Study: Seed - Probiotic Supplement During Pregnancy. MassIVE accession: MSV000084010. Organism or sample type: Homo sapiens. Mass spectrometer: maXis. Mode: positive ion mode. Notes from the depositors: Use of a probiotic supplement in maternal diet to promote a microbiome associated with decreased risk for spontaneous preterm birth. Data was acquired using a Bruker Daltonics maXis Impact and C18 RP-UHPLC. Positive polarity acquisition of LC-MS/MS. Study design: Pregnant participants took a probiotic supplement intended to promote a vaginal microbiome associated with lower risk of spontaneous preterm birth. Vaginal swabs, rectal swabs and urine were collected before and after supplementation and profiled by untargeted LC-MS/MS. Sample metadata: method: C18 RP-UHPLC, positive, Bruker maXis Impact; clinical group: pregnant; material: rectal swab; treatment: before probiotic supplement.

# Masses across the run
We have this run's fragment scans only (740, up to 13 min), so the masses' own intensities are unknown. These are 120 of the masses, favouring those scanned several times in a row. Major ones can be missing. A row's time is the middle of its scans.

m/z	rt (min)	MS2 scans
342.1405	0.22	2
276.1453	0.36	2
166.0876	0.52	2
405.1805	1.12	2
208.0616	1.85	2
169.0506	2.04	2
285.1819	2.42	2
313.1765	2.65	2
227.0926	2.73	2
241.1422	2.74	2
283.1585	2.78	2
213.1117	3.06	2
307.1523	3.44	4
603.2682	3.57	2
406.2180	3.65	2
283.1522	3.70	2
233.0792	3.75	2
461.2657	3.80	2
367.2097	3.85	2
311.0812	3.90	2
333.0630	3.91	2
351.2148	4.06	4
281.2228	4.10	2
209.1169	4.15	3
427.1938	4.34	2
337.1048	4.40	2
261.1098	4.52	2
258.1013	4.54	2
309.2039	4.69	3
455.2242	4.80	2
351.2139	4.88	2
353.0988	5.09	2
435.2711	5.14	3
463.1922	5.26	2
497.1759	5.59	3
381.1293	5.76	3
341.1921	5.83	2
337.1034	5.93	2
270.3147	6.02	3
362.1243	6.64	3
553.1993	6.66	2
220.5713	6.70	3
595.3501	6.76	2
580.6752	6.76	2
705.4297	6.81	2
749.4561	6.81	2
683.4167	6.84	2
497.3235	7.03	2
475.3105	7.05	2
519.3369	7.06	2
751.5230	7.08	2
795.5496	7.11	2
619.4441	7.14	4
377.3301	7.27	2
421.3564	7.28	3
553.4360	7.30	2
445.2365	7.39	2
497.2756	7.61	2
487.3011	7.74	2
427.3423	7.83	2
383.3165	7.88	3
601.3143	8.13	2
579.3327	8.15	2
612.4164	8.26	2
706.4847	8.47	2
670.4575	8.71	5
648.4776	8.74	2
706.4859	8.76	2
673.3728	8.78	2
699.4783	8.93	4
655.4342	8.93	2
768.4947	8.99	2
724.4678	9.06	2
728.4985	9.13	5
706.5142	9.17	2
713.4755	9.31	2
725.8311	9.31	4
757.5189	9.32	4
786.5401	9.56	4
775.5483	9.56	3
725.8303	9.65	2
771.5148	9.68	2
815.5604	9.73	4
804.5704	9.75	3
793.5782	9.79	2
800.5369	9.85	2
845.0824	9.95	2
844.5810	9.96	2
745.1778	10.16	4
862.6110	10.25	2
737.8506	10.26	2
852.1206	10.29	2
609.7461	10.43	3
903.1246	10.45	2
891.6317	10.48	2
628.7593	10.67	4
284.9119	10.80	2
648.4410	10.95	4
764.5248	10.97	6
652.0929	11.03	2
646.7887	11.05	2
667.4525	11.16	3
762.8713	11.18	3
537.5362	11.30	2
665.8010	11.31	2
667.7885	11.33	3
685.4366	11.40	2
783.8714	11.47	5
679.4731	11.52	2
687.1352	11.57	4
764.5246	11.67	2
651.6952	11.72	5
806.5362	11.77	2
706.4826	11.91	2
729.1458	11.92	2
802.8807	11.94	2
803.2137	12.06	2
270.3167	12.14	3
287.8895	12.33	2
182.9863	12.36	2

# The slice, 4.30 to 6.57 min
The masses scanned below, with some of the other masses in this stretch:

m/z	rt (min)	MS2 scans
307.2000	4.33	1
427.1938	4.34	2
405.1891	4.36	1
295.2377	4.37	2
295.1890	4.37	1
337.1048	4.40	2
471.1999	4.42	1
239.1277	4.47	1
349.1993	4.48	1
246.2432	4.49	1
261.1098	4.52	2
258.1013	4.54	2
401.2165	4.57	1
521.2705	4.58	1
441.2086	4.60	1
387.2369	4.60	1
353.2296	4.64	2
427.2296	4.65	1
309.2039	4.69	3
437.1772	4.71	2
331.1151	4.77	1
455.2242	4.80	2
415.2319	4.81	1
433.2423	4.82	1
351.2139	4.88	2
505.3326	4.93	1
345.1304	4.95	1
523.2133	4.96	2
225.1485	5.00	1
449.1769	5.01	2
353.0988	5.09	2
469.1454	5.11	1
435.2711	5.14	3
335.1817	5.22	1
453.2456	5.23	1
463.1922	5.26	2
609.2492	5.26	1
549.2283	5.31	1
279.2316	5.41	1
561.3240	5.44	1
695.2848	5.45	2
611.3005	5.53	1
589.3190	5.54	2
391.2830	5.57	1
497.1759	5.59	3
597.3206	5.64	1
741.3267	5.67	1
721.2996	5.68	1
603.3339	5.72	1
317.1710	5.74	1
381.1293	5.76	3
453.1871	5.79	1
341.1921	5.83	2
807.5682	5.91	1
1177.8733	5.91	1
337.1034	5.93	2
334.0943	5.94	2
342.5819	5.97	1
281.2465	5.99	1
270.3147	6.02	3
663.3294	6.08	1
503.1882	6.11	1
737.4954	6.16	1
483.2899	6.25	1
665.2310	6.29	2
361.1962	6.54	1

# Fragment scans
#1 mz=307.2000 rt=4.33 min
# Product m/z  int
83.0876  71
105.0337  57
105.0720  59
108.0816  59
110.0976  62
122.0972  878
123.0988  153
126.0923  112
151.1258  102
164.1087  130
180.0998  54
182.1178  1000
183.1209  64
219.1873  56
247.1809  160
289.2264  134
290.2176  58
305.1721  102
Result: Ion formula probably C17H27N2O3+. Estimated probability 0.51.
Annotated peaks:
- m/z 83.0876 C6H11+
- m/z 105.0337 C7H5O+
- m/z 105.0720 C8H9+
- m/z 108.0816 C7H10N+
- m/z 110.0976 C7H12N+
- m/z 122.0972 C8H12N+
- m/z 126.0923 C7H12NO+
- m/z 164.1087 C10H14NO+
- m/z 182.1178 C10H16NO2+
- m/z 219.1873 C14H23N2+ (C3H4O3 lost)
- m/z 247.1809 C15H23N2O+ (C2H4O2 lost)

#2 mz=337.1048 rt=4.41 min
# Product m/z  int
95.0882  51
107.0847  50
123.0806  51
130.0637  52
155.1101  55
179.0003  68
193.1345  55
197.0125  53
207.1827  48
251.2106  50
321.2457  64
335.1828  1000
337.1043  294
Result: The ion is C18H18NaO5+. Another ion of the same compound would help confirm this.

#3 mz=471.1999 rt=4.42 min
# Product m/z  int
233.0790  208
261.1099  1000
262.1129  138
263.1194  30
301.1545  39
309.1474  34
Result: Ion C24H32NaO8+, likely [M+Na]+ of C24H32O8; structure open. Estimated probability 0.81.
Annotated peaks:
- m/z 233.0790 C11H14NaO4+
- m/z 261.1099 C13H18NaO4+

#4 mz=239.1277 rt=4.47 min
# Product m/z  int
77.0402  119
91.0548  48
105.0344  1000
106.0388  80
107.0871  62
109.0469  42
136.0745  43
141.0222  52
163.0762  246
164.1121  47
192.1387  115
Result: Ion C13H19O4+, likely [M+H]+ of C13H18O4; structure open. Estimated probability 0.79. Likely class: Benzene and substituted derivatives.
Annotated peaks:
- m/z 77.0402 C6H5+
- m/z 91.0548 C7H7+
- m/z 105.0344 C7H5O+
- m/z 107.0871 C8H11+
- m/z 163.0762 C10H11O2+ (C3H8O2 lost)
Structure candidates for C13H18O4 [M+H]+, most likely first:
- 1-(2-hydroxypropoxy)propan-2-yl benzoate, CC(O)COCC(C)OC(=O)c1ccccc1, p=0.08
- 2-(2-hydroxypropoxy)propyl benzoate, CC(O)COC(C)COC(=O)c1ccccc1, p=0.06
- 3-(3-hydroxypropoxy)propyl benzoate, O=C(OCCCOCCCO)c1ccccc1, p=0.06
- 1-(1-hydroxypropan-2-yloxy)propan-2-yl benzoate, CC(CO)OCC(C)OC(=O)c1ccccc1, p=0.03
- 2-(1-hydroxypropan-2-yloxy)propyl benzoate, CC(CO)OC(C)COC(=O)c1ccccc1, p=0.03
- something else, p=0.74

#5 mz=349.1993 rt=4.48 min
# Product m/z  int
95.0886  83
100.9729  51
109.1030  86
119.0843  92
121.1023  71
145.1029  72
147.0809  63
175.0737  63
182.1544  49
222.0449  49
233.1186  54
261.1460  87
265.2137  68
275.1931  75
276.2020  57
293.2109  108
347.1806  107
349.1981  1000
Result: Ion formula probably C18H30NaO5+. Another ion of the same compound would help confirm this. Estimated probability 0.87.
Annotated peaks:
- m/z 109.1030 C8H13+
- m/z 121.1023 C9H13+
- m/z 145.1029 C11H13+
- m/z 147.0809 C10H11O+
- m/z 175.0737 C9H12NaO2+
- m/z 233.1186 C12H18NaO3+
- m/z 261.1460 C14H22NaO3+ (C4H8O2 lost)
- m/z 265.2137 C15H30NaO2+ (C3O3 lost)
- m/z 349.1981 C18H30NaO5+ precursor

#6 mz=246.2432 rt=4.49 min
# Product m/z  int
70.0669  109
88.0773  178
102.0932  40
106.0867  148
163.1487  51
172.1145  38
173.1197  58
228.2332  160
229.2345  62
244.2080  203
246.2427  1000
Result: The ion is C14H32NO2+. Estimated probability 1.00.
Annotated peaks:
- m/z 70.0669 C4H8N+
- m/z 88.0773 C4H10NO+
- m/z 102.0932 C5H12NO+
- m/z 106.0867 C4H12NO2+
- m/z 228.2332 C14H30NO+ (H2O lost)
- m/z 246.2427 C14H32NO2+ precursor
Structure candidates, most likely first:
- 2-[decyl(2-hydroxyethyl)amino]ethanol, CCCCCCCCCCN(CCO)CCO as [M+H]+, p=0.45
- Myristic acid, CCCCCCCCCCCCCC(=O)O as [M+NH4]+, p=0.07
- something else, p=0.48

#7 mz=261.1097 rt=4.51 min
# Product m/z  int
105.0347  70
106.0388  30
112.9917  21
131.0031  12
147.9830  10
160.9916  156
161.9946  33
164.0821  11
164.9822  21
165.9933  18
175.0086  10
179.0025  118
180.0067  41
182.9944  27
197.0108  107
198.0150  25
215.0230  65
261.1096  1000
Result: Appears at about the same time as scan 4, and together they fit one molecule, C13H18O4, as [M+H]+ there and [M+Na]+ here. That would make the ion C13H18NaO4+.

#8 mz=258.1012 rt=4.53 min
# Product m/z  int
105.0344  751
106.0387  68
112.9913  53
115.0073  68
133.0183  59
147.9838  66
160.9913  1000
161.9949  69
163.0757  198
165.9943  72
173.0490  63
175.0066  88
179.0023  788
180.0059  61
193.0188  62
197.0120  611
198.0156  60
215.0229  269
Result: Reads as metal adduct ion. Estimated probability 0.55.

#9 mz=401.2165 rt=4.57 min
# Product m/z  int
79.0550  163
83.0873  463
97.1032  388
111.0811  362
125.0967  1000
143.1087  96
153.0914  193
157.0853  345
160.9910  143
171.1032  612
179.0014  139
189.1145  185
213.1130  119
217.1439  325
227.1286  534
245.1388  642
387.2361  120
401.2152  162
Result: Ion formula probably C20H33O8+. Estimated probability 0.78.
Annotated peaks:
- m/z 79.0550 C6H7+
- m/z 83.0873 C6H11+
- m/z 97.1032 C7H13+
- m/z 111.0811 C7H11O+
- m/z 125.0967 C8H13O+
- m/z 143.1087 C8H15O2+
- m/z 153.0914 C9H13O2+
- m/z 157.0853 C8H13O3+
- m/z 171.1032 C9H15O3+
- m/z 189.1145 C9H17O4+
- m/z 213.1130 C11H17O4+
- m/z 217.1439 C11H21O4+
- m/z 227.1286 C12H19O4+
- m/z 245.1388 C12H21O5+
- m/z 401.2152 C20H33O8+ precursor

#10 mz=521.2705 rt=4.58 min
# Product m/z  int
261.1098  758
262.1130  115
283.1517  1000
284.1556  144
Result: Ion C26H42NaO9+, likely [M+Na]+ of C26H42O9; structure open. This scan alone may not settle the call. Estimated probability 0.85.
Annotated peaks:
- m/z 261.1098 C13H18NaO4+

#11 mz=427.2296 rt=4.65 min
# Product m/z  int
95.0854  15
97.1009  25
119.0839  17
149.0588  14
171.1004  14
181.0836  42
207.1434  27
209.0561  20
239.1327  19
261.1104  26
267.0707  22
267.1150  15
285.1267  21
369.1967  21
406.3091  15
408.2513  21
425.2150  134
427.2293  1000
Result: The ion is C20H36NaO8+. This scan alone may not settle the call.

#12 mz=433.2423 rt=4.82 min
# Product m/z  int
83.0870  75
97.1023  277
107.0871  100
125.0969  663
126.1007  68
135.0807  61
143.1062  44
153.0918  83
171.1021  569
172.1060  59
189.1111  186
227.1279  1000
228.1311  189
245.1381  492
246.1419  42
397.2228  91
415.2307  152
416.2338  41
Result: Ion formula probably C21H37O9+.
Annotated peaks:
- m/z 83.0870 C6H11+
- m/z 97.1023 C7H13+
- m/z 107.0871 C8H11+
- m/z 125.0969 C8H13O+
- m/z 135.0807 C9H11O+
- m/z 143.1062 C8H15O2+
- m/z 153.0918 C9H13O2+
- m/z 171.1021 C9H15O3+
- m/z 189.1111 C9H17O4+
- m/z 227.1279 C12H19O4+
- m/z 245.1381 C12H21O5+
- m/z 397.2228 C21H33O7+ (2 H2O lost)
- m/z 415.2307 C21H35O8+ (H2O lost)

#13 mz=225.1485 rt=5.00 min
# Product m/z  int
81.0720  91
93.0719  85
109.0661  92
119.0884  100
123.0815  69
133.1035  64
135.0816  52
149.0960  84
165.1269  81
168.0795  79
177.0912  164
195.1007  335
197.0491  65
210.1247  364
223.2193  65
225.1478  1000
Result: Ion C13H21O3+, likely [M+H]+ of C13H20O3; structure open. Estimated probability 0.93.
Annotated peaks:
- m/z 81.0720 C6H9+
- m/z 93.0719 C7H9+
- m/z 109.0661 C7H9O+
- m/z 123.0815 C8H11O+
- m/z 133.1035 C10H13+ (C3H8O3 lost)
- m/z 135.0816 C9H11O+ (C4H10O2 lost)
- m/z 149.0960 C10H13O+ (C3H8O2 lost)
- m/z 165.1269 C11H17O+ (C2H4O2 lost)
- m/z 177.0912 C11H13O2+
- m/z 195.1007 C11H15O3+ (C2H6 lost)
- m/z 225.1478 C13H21O3+ precursor

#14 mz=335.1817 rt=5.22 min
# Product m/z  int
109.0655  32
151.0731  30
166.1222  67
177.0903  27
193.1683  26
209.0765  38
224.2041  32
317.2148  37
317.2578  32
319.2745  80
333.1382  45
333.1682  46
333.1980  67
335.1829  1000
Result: Ion formula probably C15H31N2O2S2+. The call may need more than this one scan.

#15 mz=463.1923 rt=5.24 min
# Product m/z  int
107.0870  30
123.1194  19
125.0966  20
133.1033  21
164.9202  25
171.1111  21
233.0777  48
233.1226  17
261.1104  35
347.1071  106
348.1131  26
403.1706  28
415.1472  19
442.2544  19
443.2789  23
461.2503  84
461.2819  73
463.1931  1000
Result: The ion is C22H32NaO9+. This scan alone may not settle the call.

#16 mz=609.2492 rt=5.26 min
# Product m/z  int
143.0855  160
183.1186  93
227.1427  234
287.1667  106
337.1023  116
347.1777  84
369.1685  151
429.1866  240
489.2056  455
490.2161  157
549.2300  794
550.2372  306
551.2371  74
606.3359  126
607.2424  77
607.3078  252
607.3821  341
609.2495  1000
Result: Ion C28H42NaO13+, likely [M+Na]+ of C28H42O13; structure open. Estimated probability 0.92.
Annotated peaks:
- m/z 183.1186 C14H15+
- m/z 337.1023 C9H21O13+
- m/z 369.1685 C20H26NaO5+
- m/z 429.1866 C22H30NaO7+
- m/z 549.2300 C26H38NaO11+ (C2H4O2 lost)
- m/z 609.2495 C28H42NaO13+ precursor

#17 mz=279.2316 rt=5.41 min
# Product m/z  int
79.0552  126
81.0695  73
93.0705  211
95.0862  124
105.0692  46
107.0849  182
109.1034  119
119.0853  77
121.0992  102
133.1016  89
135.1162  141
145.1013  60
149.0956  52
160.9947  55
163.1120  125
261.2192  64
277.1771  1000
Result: Ion formula probably C18H31O2+. This scan alone may not settle the call.

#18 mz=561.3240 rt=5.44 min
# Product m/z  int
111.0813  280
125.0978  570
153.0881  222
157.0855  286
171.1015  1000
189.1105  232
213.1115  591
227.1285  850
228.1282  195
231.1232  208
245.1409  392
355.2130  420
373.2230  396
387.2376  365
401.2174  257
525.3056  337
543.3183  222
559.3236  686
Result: Ion formula probably C28H49O11+.
Annotated peaks:
- m/z 111.0813 C7H11O+
- m/z 125.0978 C8H13O+
- m/z 157.0855 C8H13O3+
- m/z 171.1015 C9H15O3+
- m/z 213.1115 C11H17O4+
- m/z 227.1285 C12H19O4+
- m/z 231.1232 C11H19O5+
- m/z 245.1409 C12H21O5+
- m/z 355.2130 C19H31O6+
- m/z 373.2230 C19H33O7+
- m/z 387.2376 C20H35O7+
- m/z 401.2174 C20H33O8+
- m/z 525.3056 C28H45O9+ (2 H2O lost)
- m/z 543.3183 C28H47O10+ (H2O lost)

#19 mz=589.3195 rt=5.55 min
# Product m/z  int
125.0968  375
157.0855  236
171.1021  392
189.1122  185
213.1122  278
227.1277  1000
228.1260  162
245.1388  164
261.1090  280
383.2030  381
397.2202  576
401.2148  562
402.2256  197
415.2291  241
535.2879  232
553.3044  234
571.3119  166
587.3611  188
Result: Ion formula probably C29H49O12+.
Annotated peaks:
- m/z 125.0968 C8H13O+
- m/z 157.0855 C8H13O3+
- m/z 171.1021 C9H15O3+
- m/z 189.1122 C9H17O4+
- m/z 213.1122 C11H17O4+
- m/z 227.1277 C12H19O4+
- m/z 245.1388 C12H21O5+
- m/z 397.2202 C21H33O7+
- m/z 401.2148 C20H33O8+
- m/z 535.2879 C29H43O9+ (3 H2O lost)
- m/z 553.3044 C29H45O10+ (2 H2O lost)
- m/z 571.3119 C29H47O11+ (H2O lost)

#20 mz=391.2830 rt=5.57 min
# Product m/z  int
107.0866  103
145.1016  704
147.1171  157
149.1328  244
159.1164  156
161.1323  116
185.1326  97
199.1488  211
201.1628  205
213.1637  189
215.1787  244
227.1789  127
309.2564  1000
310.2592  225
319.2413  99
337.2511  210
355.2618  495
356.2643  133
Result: [M+H]+ of C24H38O4; best candidate, uncertain: 12-Ketolithocholic acid, CC(CCC(=O)O)C1CCC2C3CCC4CC(O)CCC4(C)C3CC(=O)C12C. This scan alone may not settle the call. Estimated probability 0.50.
Annotated peaks:
- m/z 107.0866 C8H11+
- m/z 145.1016 C11H13+
- m/z 147.1171 C11H15+
- m/z 149.1328 C11H17+
- m/z 159.1164 C12H15+
- m/z 161.1323 C12H17+
- m/z 185.1326 C14H17+
- m/z 199.1488 C15H19+
- m/z 201.1628 C15H21+
- m/z 213.1637 C16H21+
- m/z 215.1787 C16H23+
- m/z 227.1789 C17H23+
- m/z 309.2564 C23H33+
- m/z 319.2413 C24H31+
- m/z 337.2511 C24H33O+ (3 H2O lost)
- m/z 355.2618 C24H35O2+ (2 H2O lost)
Structure candidates for C24H38O4 [M+H]+, most likely first:
- 12-Ketolithocholic acid, CC(CCC(=O)O)C1CCC2C3CCC4CC(O)CCC4(C)C3CC(=O)C12C, p=0.50
- CC(CC(O)C(=O)O)C1CCC2C3CCC4CCCCC4(C)C3CC(=O)C12C, p=0.04
- 7beta-Hydroxy-12-oxo-5beta-cholan-24-oic Acid, CC(CCC(=O)O)C1CCC2C3C(O)CC4CCCCC4(C)C3CC(=O)C12C, p=0.04
- something else, p=0.42

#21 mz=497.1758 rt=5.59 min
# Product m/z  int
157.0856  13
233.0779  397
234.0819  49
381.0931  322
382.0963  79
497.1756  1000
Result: Ion C25H30NaO9+, likely [M+Na]+ of C25H30O9; structure open. Estimated probability 0.92. Likely class: Benzene and substituted derivatives.
Annotated peaks:
- m/z 233.0779 C11H14NaO4+
- m/z 381.0931 C19H18NaO7+
- m/z 497.1756 C25H30NaO9+ precursor

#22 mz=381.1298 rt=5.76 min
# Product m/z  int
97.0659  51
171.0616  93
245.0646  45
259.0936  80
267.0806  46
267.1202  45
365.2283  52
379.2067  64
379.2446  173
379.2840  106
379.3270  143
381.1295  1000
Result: Ion formula probably C20H22NaO6+. This scan alone may not settle the call.

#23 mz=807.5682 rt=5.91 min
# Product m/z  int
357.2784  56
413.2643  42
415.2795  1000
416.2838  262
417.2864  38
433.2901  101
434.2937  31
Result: The ion is C48H80NaO8+. Estimated probability 1.00. Likely class: Steroids and steroid derivatives.
Annotated peaks:
- m/z 413.2643 C24H38NaO4+
- m/z 415.2795 C24H40NaO4+

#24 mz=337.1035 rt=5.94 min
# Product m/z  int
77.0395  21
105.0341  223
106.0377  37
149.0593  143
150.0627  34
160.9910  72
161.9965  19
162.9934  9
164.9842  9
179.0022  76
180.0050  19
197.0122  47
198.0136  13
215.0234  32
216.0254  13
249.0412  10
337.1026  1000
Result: [M+Na]+ of C18H18O5, probably Diethylene glycol dibenzoate, O=C(OCCOCCOC(=O)c1ccccc1)c1ccccc1. Estimated probability 0.87.
Annotated peaks:
- m/z 77.0395 C6H5+ phenyl
- m/z 105.0341 C7H5O+ benzoyl
- m/z 337.1026 C18H18NaO5+ precursor
Structure candidates for C18H18O5 [M+Na]+, most likely first:
- Diethylene glycol dibenzoate, O=C(OCCOCCOC(=O)c1ccccc1)c1ccccc1, p=0.87
- something else, p=0.13

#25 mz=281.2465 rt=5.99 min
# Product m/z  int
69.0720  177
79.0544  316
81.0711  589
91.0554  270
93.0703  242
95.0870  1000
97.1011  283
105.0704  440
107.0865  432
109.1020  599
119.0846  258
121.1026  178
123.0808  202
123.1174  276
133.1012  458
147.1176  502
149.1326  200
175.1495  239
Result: The ion is C18H33O2+. Estimated probability 1.00.
Annotated peaks:
- m/z 69.0720 C5H9+
- m/z 79.0544 C6H7+
- m/z 81.0711 C6H9+
- m/z 91.0554 C7H7+
- m/z 93.0703 C7H9+
- m/z 95.0870 C7H11+
- m/z 97.1011 C7H13+
- m/z 105.0704 C8H9+
- m/z 107.0865 C8H11+
- m/z 109.1020 C8H13+
- m/z 119.0846 C9H11+
- m/z 121.1026 C9H13+
- m/z 123.0808 C8H11O+
- m/z 123.1174 C9H15+
- m/z 133.1012 C10H13+
- m/z 147.1176 C11H15+
- m/z 149.1326 C11H17+

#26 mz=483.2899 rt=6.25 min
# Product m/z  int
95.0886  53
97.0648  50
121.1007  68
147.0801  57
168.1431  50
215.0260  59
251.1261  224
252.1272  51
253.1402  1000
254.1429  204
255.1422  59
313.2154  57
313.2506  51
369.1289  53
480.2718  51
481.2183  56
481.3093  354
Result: Ion formula probably C24H44NaO8+. Estimated probability 0.80.
Annotated peaks:
- m/z 251.1261 C12H20NaO4+
- m/z 253.1402 C12H22NaO4+
- m/z 313.2154 C21H29O2+

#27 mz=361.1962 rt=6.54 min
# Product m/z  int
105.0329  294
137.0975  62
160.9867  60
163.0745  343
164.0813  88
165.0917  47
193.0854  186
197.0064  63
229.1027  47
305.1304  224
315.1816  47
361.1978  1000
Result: Ion C19H30NaO5+, likely [M+Na]+ of C19H30O5; structure open. Another ion of the same compound would help confirm this. Estimated probability 0.78.
Annotated peaks:
- m/z 137.0975 C9H13O+
- m/z 165.0917 C10H13O2+
- m/z 361.1978 C19H30NaO5+ precursor

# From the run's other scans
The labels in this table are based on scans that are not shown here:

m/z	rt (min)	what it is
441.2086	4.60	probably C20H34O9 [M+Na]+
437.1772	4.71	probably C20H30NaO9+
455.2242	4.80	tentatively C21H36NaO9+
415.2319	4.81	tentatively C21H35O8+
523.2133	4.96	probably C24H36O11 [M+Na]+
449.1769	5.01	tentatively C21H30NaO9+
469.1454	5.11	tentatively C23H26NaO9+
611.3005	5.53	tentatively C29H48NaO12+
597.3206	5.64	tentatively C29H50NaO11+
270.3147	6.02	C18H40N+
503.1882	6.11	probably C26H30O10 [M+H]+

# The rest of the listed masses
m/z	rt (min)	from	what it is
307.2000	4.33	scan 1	tentatively C17H27N2O3+
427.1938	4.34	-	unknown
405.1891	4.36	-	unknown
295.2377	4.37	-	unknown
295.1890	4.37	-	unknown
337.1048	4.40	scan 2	probably C18H18NaO5+
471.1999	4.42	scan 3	probably C24H32O8 [M+Na]+
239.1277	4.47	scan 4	probably C13H18O4 [M+H]+
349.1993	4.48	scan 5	tentatively C18H30NaO5+
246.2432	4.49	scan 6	C14H32NO2+
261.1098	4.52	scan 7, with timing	probably [M+Na]+ of the molecule that gives 239.1277 (C13H18O4)
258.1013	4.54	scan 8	probably a metal adduct ion
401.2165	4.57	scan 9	tentatively C20H33O8+
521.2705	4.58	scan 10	probably C26H42O9 [M+Na]+
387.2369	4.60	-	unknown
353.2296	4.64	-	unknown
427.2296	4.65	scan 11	probably C20H36NaO8+
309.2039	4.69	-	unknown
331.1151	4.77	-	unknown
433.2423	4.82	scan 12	tentatively C21H37O9+
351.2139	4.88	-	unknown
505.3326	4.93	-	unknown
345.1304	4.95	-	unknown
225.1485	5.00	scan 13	probably C13H20O3 [M+H]+
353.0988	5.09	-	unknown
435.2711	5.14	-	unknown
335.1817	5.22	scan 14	tentatively C15H31N2O2S2+
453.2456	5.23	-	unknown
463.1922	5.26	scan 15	probably C22H32NaO9+
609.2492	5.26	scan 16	probably C28H42O13 [M+Na]+
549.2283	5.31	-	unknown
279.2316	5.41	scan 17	tentatively C18H31O2+
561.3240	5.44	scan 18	tentatively C28H49O11+
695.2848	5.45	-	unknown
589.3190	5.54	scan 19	tentatively C29H49O12+
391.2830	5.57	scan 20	tentatively 12-Ketolithocholic acid, C24H38O4 [M+H]+
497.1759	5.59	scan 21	probably C25H30O9 [M+Na]+
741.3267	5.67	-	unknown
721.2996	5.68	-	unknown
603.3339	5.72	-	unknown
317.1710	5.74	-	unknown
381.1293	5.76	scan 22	tentatively C20H22NaO6+
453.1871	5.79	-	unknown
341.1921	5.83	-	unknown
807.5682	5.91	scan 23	C48H80NaO8+
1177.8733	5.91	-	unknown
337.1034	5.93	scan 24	likely Diethylene glycol dibenzoate, C18H18O5 [M+Na]+, usually a lab contaminant
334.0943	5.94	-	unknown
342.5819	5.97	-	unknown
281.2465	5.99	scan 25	C18H33O2+
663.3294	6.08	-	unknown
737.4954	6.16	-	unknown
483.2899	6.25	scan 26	tentatively C24H44NaO8+
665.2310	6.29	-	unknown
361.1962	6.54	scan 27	probably C19H30O5 [M+Na]+

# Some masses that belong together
- At 4.47 min, 2 masses probably come from one molecule, C13H18O4: 239.1277 [M+H]+ and 261.1098 [M+Na]+.